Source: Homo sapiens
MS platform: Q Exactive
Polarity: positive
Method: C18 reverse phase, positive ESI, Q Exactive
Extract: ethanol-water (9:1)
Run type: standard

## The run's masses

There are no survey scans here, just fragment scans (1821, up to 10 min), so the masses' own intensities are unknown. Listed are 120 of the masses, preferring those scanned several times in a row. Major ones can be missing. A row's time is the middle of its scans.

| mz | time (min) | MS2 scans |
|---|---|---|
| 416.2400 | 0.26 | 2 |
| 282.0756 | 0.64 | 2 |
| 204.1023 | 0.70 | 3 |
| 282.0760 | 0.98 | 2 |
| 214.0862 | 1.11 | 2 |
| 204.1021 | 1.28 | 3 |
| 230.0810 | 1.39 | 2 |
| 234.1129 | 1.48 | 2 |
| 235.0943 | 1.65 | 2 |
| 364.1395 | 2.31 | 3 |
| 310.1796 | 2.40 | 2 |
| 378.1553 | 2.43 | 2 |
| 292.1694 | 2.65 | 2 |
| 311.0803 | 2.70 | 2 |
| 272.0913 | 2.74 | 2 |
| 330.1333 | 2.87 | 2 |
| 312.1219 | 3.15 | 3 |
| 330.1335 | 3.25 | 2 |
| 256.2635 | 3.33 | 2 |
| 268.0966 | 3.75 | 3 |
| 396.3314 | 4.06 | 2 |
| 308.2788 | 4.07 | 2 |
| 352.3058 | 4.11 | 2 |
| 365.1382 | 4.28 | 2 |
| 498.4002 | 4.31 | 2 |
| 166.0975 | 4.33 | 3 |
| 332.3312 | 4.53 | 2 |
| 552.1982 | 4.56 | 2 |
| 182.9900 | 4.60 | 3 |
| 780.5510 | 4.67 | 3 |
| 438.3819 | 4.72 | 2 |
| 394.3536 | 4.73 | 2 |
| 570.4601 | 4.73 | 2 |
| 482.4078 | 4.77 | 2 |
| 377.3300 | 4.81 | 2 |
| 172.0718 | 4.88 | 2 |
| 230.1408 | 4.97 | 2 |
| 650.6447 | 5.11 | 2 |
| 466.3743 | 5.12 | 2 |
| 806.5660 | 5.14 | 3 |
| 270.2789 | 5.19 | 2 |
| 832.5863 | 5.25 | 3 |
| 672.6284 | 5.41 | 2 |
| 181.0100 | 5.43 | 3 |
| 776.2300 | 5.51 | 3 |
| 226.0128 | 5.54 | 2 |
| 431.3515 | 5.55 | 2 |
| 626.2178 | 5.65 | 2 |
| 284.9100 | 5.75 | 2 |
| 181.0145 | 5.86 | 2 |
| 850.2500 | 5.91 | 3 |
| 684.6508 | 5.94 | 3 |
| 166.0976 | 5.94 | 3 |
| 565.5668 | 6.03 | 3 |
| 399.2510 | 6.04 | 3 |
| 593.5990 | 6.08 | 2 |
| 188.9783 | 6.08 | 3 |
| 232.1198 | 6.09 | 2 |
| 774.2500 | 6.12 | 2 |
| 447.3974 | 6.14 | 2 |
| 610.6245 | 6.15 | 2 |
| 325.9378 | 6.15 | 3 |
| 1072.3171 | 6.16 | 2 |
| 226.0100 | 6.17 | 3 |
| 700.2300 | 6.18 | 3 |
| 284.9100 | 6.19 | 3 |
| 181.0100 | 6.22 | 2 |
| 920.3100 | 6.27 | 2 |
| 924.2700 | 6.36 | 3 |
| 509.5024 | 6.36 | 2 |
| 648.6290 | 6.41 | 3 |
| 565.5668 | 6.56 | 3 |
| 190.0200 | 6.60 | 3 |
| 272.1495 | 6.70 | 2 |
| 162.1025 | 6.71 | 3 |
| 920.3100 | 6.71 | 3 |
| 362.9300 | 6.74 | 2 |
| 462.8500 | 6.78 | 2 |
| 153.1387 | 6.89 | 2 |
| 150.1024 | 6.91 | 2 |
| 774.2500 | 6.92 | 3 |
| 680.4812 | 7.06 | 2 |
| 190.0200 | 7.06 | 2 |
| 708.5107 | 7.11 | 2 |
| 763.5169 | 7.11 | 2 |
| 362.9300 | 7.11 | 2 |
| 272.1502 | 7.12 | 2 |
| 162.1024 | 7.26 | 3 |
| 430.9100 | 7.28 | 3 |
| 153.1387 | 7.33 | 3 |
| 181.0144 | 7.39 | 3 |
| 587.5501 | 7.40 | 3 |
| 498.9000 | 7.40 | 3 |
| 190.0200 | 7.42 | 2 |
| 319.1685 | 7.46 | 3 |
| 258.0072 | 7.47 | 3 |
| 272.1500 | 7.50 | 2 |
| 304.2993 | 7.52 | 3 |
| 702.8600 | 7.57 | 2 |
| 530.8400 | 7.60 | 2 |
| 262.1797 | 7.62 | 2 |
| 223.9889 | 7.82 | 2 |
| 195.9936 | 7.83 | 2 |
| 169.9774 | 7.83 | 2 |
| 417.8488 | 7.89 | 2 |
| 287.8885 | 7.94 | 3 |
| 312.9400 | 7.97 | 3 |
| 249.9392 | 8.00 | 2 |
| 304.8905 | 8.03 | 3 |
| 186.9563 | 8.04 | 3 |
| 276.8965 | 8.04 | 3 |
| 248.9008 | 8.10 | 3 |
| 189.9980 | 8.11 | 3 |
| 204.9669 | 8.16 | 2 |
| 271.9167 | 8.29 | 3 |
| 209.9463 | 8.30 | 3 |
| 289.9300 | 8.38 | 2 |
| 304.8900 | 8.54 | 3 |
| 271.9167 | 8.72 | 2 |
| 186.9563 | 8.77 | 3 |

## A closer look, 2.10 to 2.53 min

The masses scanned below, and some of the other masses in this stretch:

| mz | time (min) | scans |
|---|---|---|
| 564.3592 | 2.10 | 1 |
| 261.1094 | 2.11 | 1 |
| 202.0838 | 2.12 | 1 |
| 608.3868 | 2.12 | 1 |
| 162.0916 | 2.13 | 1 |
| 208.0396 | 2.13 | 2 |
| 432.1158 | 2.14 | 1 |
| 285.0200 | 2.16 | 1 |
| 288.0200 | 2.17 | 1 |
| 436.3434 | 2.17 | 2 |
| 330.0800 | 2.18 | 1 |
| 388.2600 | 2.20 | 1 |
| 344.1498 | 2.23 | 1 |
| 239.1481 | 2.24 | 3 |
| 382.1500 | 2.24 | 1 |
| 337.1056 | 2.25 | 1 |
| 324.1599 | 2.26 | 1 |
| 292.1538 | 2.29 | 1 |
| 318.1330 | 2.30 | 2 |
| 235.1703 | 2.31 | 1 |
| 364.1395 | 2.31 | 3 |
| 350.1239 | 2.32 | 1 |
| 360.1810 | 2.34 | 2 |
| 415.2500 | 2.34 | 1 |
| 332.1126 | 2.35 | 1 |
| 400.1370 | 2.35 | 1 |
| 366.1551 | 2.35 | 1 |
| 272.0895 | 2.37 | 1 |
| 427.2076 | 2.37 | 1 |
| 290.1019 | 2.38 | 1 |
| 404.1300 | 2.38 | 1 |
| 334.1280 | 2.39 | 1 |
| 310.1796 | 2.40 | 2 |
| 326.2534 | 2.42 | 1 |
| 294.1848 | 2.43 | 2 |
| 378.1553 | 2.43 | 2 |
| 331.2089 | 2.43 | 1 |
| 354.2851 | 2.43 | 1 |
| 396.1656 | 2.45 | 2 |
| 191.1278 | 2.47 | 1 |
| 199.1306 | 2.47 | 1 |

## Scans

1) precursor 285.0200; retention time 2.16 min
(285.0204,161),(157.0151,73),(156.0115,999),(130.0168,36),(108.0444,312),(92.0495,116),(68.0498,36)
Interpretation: Assigned product ions: 156.0115 C6H6NO2S+, 108.0444 C6H6NO+, 92.0495 C6H6N+. Composition C10H10ClN4O2S+; not identified further. Confidence 1.00. Likely class: Benzene and substituted derivatives.

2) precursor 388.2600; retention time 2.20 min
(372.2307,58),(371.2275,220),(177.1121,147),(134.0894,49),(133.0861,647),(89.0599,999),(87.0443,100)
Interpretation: Fragments with one fitting formula: 89.0599 C4H9O2+, 87.0443 C4H7O2+. Possible markers: 89.0599 (polyethylene glycol unit). Formula candidates: C20H39NO4P+, score 0.19. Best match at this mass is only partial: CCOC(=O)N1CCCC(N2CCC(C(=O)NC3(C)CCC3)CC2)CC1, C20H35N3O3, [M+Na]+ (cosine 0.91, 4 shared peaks).

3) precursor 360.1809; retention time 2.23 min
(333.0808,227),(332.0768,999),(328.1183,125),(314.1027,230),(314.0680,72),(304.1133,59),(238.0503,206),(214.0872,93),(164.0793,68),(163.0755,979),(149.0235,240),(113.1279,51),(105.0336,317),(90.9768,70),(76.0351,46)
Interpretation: Assigned product ions: 163.0755 C10H11O2+, 149.0235 C8H5O3+, 105.0336 C7H5O+. Likely formula C20H22O5 ([M+NH4]+, ion C20H26NO5+).

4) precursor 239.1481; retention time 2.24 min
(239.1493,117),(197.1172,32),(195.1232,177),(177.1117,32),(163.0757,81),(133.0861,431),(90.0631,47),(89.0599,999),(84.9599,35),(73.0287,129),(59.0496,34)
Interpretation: Peaks explained: 195.1232 C8H19O5+, 133.0861 C6H13O3+, 89.0599 C4H9O2+. [M+H]+ of C10H22O6, probably pentaethylene glycol, OCCOCCOCCOCCOCCO. Confidence 0.86. Likely class: Organooxygen compounds.
Candidates for C10H22O6 [M+H]+, with the chance of each: pentaethylene glycol, OCCOCCOCCOCCOCCO (0.86) | not listed (0.14)

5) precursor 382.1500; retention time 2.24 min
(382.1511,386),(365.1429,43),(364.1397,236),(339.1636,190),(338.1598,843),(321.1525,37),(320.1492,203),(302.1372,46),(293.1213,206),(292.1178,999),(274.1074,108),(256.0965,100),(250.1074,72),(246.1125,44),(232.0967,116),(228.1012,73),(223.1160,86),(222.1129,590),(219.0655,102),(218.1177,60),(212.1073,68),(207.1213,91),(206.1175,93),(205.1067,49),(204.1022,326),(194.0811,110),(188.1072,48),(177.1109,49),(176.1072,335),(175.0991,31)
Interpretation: Mass differences fit H2O to 364.1397, CO2 to 338.1598. Peaks explained: 364.1397 C18H22NO7+, 338.1598 C17H24NO6+, 292.1178 C15H18NO5+, 222.1129 C12H16NO3+, 204.1022 C12H14NO2+, 176.1072 C11H14NO+. Likely formula C18H23NO8 ([M+H]+, ion C18H24NO8+). Confidence 0.87.

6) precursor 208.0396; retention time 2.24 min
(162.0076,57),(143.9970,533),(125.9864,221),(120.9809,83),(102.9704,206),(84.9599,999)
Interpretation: Reads as calcium adduct ion (CaC7H10N3O2+). Confidence 0.80.

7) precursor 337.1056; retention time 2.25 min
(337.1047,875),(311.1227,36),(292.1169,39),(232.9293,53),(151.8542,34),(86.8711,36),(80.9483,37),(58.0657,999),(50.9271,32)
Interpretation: Best ion formula, uncertain: C15H22KO6+. Another ion of the same compound would help confirm this. Some main peaks are unassigned, so the spectrum may be mixed.

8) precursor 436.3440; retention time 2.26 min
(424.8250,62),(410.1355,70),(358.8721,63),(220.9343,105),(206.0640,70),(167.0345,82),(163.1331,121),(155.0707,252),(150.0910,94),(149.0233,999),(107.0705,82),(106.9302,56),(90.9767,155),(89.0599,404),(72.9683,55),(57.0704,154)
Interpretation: Fragment formulas: 163.1331 C8H19O3+, 155.0707 C8H11O3+, 149.0233 C8H5O3+, 57.0704 C4H9+. Tentatively Diisononyl phthalate, CC(C)CCCCCCOC(=O)c1ccccc1C(=O)OCCCCCCC(C)C or a related isomer (C26H42O4, [M+NH4]+). Confidence 0.52.
Candidates for C26H42O4 [M+NH4]+, with the chance of each: Diisononyl phthalate, CC(C)CCCCCCOC(=O)c1ccccc1C(=O)OCCCCCCC(C)C (0.37) | Dinonyl phthalate, CCCCCCCCCOC(=O)c1ccccc1C(=O)OCCCCCCCCC (0.05) | Octyl decyl phthalate, CCCCCCCCCCOC(=O)c1ccccc1C(=O)OCCCCCCCC (0.03) | not listed (0.55)

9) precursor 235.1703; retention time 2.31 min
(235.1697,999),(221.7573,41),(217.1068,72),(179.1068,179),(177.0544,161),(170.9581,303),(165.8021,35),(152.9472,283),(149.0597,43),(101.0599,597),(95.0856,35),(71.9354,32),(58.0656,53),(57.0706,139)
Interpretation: Mass differences fit C4H8 to 179.1068. Likely formula C15H22O2 ([M+H]+, ion C15H23O2+). A better scan would help confirm this. Confidence 0.82.
Candidates for C15H22O2 [M+H]+, with the chance of each: 3,5-Ditert-butyl-4-hydroxybenzaldehyde, CC(C)(C)c1cc(C=O)cc(C(C)(C)C)c1O (0.27) | 3,5-Di-tert-butylsalicylaldehyde, CC(C)(C)c1cc(C=O)c(O)c(C(C)(C)C)c1 (0.07) | not listed (0.66)

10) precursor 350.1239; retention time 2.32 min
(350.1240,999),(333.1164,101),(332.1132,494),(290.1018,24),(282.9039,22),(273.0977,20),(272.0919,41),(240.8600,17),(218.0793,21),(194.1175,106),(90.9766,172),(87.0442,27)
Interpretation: Mass differences fit H2O to 332.1132. Fragments with one fitting formula: 87.0442 C4H7O2+. Formula: undetermined. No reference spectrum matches.

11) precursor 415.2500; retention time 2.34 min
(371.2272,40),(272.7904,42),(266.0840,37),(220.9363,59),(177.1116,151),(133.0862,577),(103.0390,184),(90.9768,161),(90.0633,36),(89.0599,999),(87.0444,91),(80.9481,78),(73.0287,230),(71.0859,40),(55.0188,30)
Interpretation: Fragments with one fitting formula: 103.0390 C4H7O3+, 89.0599 C4H9O2+, 87.0444 C4H7O2+, 73.0287 C3H5O2+. Possible markers: 89.0599 (polyethylene glycol unit). Formula candidates: C22H39O5S+, score 0.30; C25H35O5+, score 0.15. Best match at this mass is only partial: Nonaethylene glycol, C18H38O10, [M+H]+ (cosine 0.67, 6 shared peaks).

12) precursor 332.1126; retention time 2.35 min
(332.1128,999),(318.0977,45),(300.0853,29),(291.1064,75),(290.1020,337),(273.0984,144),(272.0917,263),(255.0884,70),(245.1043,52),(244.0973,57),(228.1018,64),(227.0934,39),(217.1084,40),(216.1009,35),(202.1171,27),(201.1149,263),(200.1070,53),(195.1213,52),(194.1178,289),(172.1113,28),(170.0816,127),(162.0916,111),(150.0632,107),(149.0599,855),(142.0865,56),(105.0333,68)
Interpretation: Mass differences fit C2H2O to 290.1020, C2H4O2 to 272.0917. Best ion formula, uncertain: C17H18NO6+. A better scan would help confirm this. Confidence 0.76.

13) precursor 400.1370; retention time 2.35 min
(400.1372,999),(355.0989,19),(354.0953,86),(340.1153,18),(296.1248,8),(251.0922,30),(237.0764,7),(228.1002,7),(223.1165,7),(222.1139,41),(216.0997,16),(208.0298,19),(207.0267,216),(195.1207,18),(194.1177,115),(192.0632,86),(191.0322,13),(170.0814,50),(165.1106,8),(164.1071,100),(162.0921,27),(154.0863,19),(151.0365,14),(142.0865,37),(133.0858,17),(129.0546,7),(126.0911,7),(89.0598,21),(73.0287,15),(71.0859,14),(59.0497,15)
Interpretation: Mass differences fit C2H6O to 354.0953. Best ion formula, uncertain: C19H23NNaO7+. Another ion of the same compound would help confirm this. Confidence 0.74.

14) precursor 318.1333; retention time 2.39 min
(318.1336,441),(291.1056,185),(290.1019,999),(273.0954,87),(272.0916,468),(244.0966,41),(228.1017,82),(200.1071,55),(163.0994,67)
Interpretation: Mass differences fit C2H4 to 290.1019, C2H6O to 272.0916. Fragments: 290.1019 C15H16NO5+, 272.0916 C15H14NO4+, 244.0966 C14H14NO3+, 228.1017 C14H14NO2+, 200.1071 C13H14NO+. Likely formula C17H19NO5 ([M+H]+, ion C17H20NO5+). Confidence 0.88.

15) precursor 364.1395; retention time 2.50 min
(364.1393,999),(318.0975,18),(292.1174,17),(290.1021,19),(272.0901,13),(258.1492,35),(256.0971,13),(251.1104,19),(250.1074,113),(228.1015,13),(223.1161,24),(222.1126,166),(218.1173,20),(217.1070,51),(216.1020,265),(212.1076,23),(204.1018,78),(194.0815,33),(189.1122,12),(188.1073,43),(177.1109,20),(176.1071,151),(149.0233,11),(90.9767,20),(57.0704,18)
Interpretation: This mass peaks at the same time as that of scan 5, and the two masses fit one molecule, C18H23NO8, as [M+H]+ there and [M+H-H2O]+ here. The ion is then C18H22NO7+.

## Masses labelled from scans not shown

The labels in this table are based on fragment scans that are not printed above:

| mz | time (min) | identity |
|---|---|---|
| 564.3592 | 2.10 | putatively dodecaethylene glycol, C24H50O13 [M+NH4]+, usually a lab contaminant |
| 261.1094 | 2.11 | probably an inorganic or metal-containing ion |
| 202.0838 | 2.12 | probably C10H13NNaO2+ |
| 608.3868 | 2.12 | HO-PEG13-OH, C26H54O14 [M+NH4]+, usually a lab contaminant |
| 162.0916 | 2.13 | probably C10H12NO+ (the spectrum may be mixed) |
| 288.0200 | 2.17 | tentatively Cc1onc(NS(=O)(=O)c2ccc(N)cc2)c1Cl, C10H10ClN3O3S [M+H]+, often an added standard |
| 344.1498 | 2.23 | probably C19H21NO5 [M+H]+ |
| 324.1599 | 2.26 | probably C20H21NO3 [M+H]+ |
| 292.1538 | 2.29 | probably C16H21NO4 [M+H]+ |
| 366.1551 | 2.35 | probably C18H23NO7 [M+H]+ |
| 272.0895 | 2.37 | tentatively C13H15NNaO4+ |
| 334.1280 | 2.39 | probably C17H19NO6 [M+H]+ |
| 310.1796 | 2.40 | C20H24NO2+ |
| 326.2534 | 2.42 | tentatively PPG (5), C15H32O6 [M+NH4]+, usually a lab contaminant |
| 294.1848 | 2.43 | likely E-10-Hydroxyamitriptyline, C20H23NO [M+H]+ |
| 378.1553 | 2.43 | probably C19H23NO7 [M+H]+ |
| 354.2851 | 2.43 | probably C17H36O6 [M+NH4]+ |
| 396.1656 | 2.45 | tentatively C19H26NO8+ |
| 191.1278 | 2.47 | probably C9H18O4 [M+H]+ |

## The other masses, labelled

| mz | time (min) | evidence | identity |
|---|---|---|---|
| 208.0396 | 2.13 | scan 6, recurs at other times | probably a calcium adduct ion (perhaps background, or a peak's tail) |
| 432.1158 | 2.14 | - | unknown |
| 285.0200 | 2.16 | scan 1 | C10H10ClN4O2S+ |
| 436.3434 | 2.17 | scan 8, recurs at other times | tentatively Diisononyl phthalate or an isomer, C26H42O4 [M+NH4]+, usually a lab contaminant (perhaps background, or a peak's tail) |
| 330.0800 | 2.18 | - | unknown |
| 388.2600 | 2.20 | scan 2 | unknown |
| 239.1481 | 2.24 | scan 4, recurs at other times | likely pentaethylene glycol, C10H22O6 [M+H]+, usually a lab contaminant (perhaps background, or a peak's tail) |
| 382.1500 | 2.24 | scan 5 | probably C18H23NO8 [M+H]+ |
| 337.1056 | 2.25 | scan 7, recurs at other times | tentatively C15H22KO6+ (the spectrum may be mixed) (perhaps background, or a peak's tail) |
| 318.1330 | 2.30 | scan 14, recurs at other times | probably C17H19NO5 [M+H]+ (perhaps background, or a peak's tail) |
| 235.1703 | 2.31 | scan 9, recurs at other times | probably C15H22O2 [M+H]+ (perhaps background, or a peak's tail) |
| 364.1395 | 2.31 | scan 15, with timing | probably [M+H-H2O]+ of the molecule that gives 382.1500 (C18H23NO8) |
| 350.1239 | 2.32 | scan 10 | unknown |
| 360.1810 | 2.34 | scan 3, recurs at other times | probably C20H22O5 [M+NH4]+ (perhaps background, or a peak's tail) |
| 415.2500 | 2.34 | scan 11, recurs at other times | unknown (perhaps background, or a peak's tail) |
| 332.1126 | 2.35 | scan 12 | tentatively C17H18NO6+ |
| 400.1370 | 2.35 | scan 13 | tentatively C19H23NNaO7+ |
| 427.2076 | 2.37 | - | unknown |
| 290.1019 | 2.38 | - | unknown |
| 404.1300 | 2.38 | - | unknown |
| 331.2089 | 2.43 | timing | probably [M+Na]+ of the molecule that gives 326.2534 (tentatively PPG (5)), usually a lab contaminant |
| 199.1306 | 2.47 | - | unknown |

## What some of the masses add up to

- At 2.24 min, 2 masses probably come from one molecule, C18H23NO8: 382.1500 [M+H]+ and 364.1395 [M+H-H2O]+.
- At 2.42 min, 2 masses probably come from one molecule, tentatively PPG (5) (C15H32O6), usually a lab contaminant: 326.2534 [M+NH4]+ and 331.2089 [M+Na]+.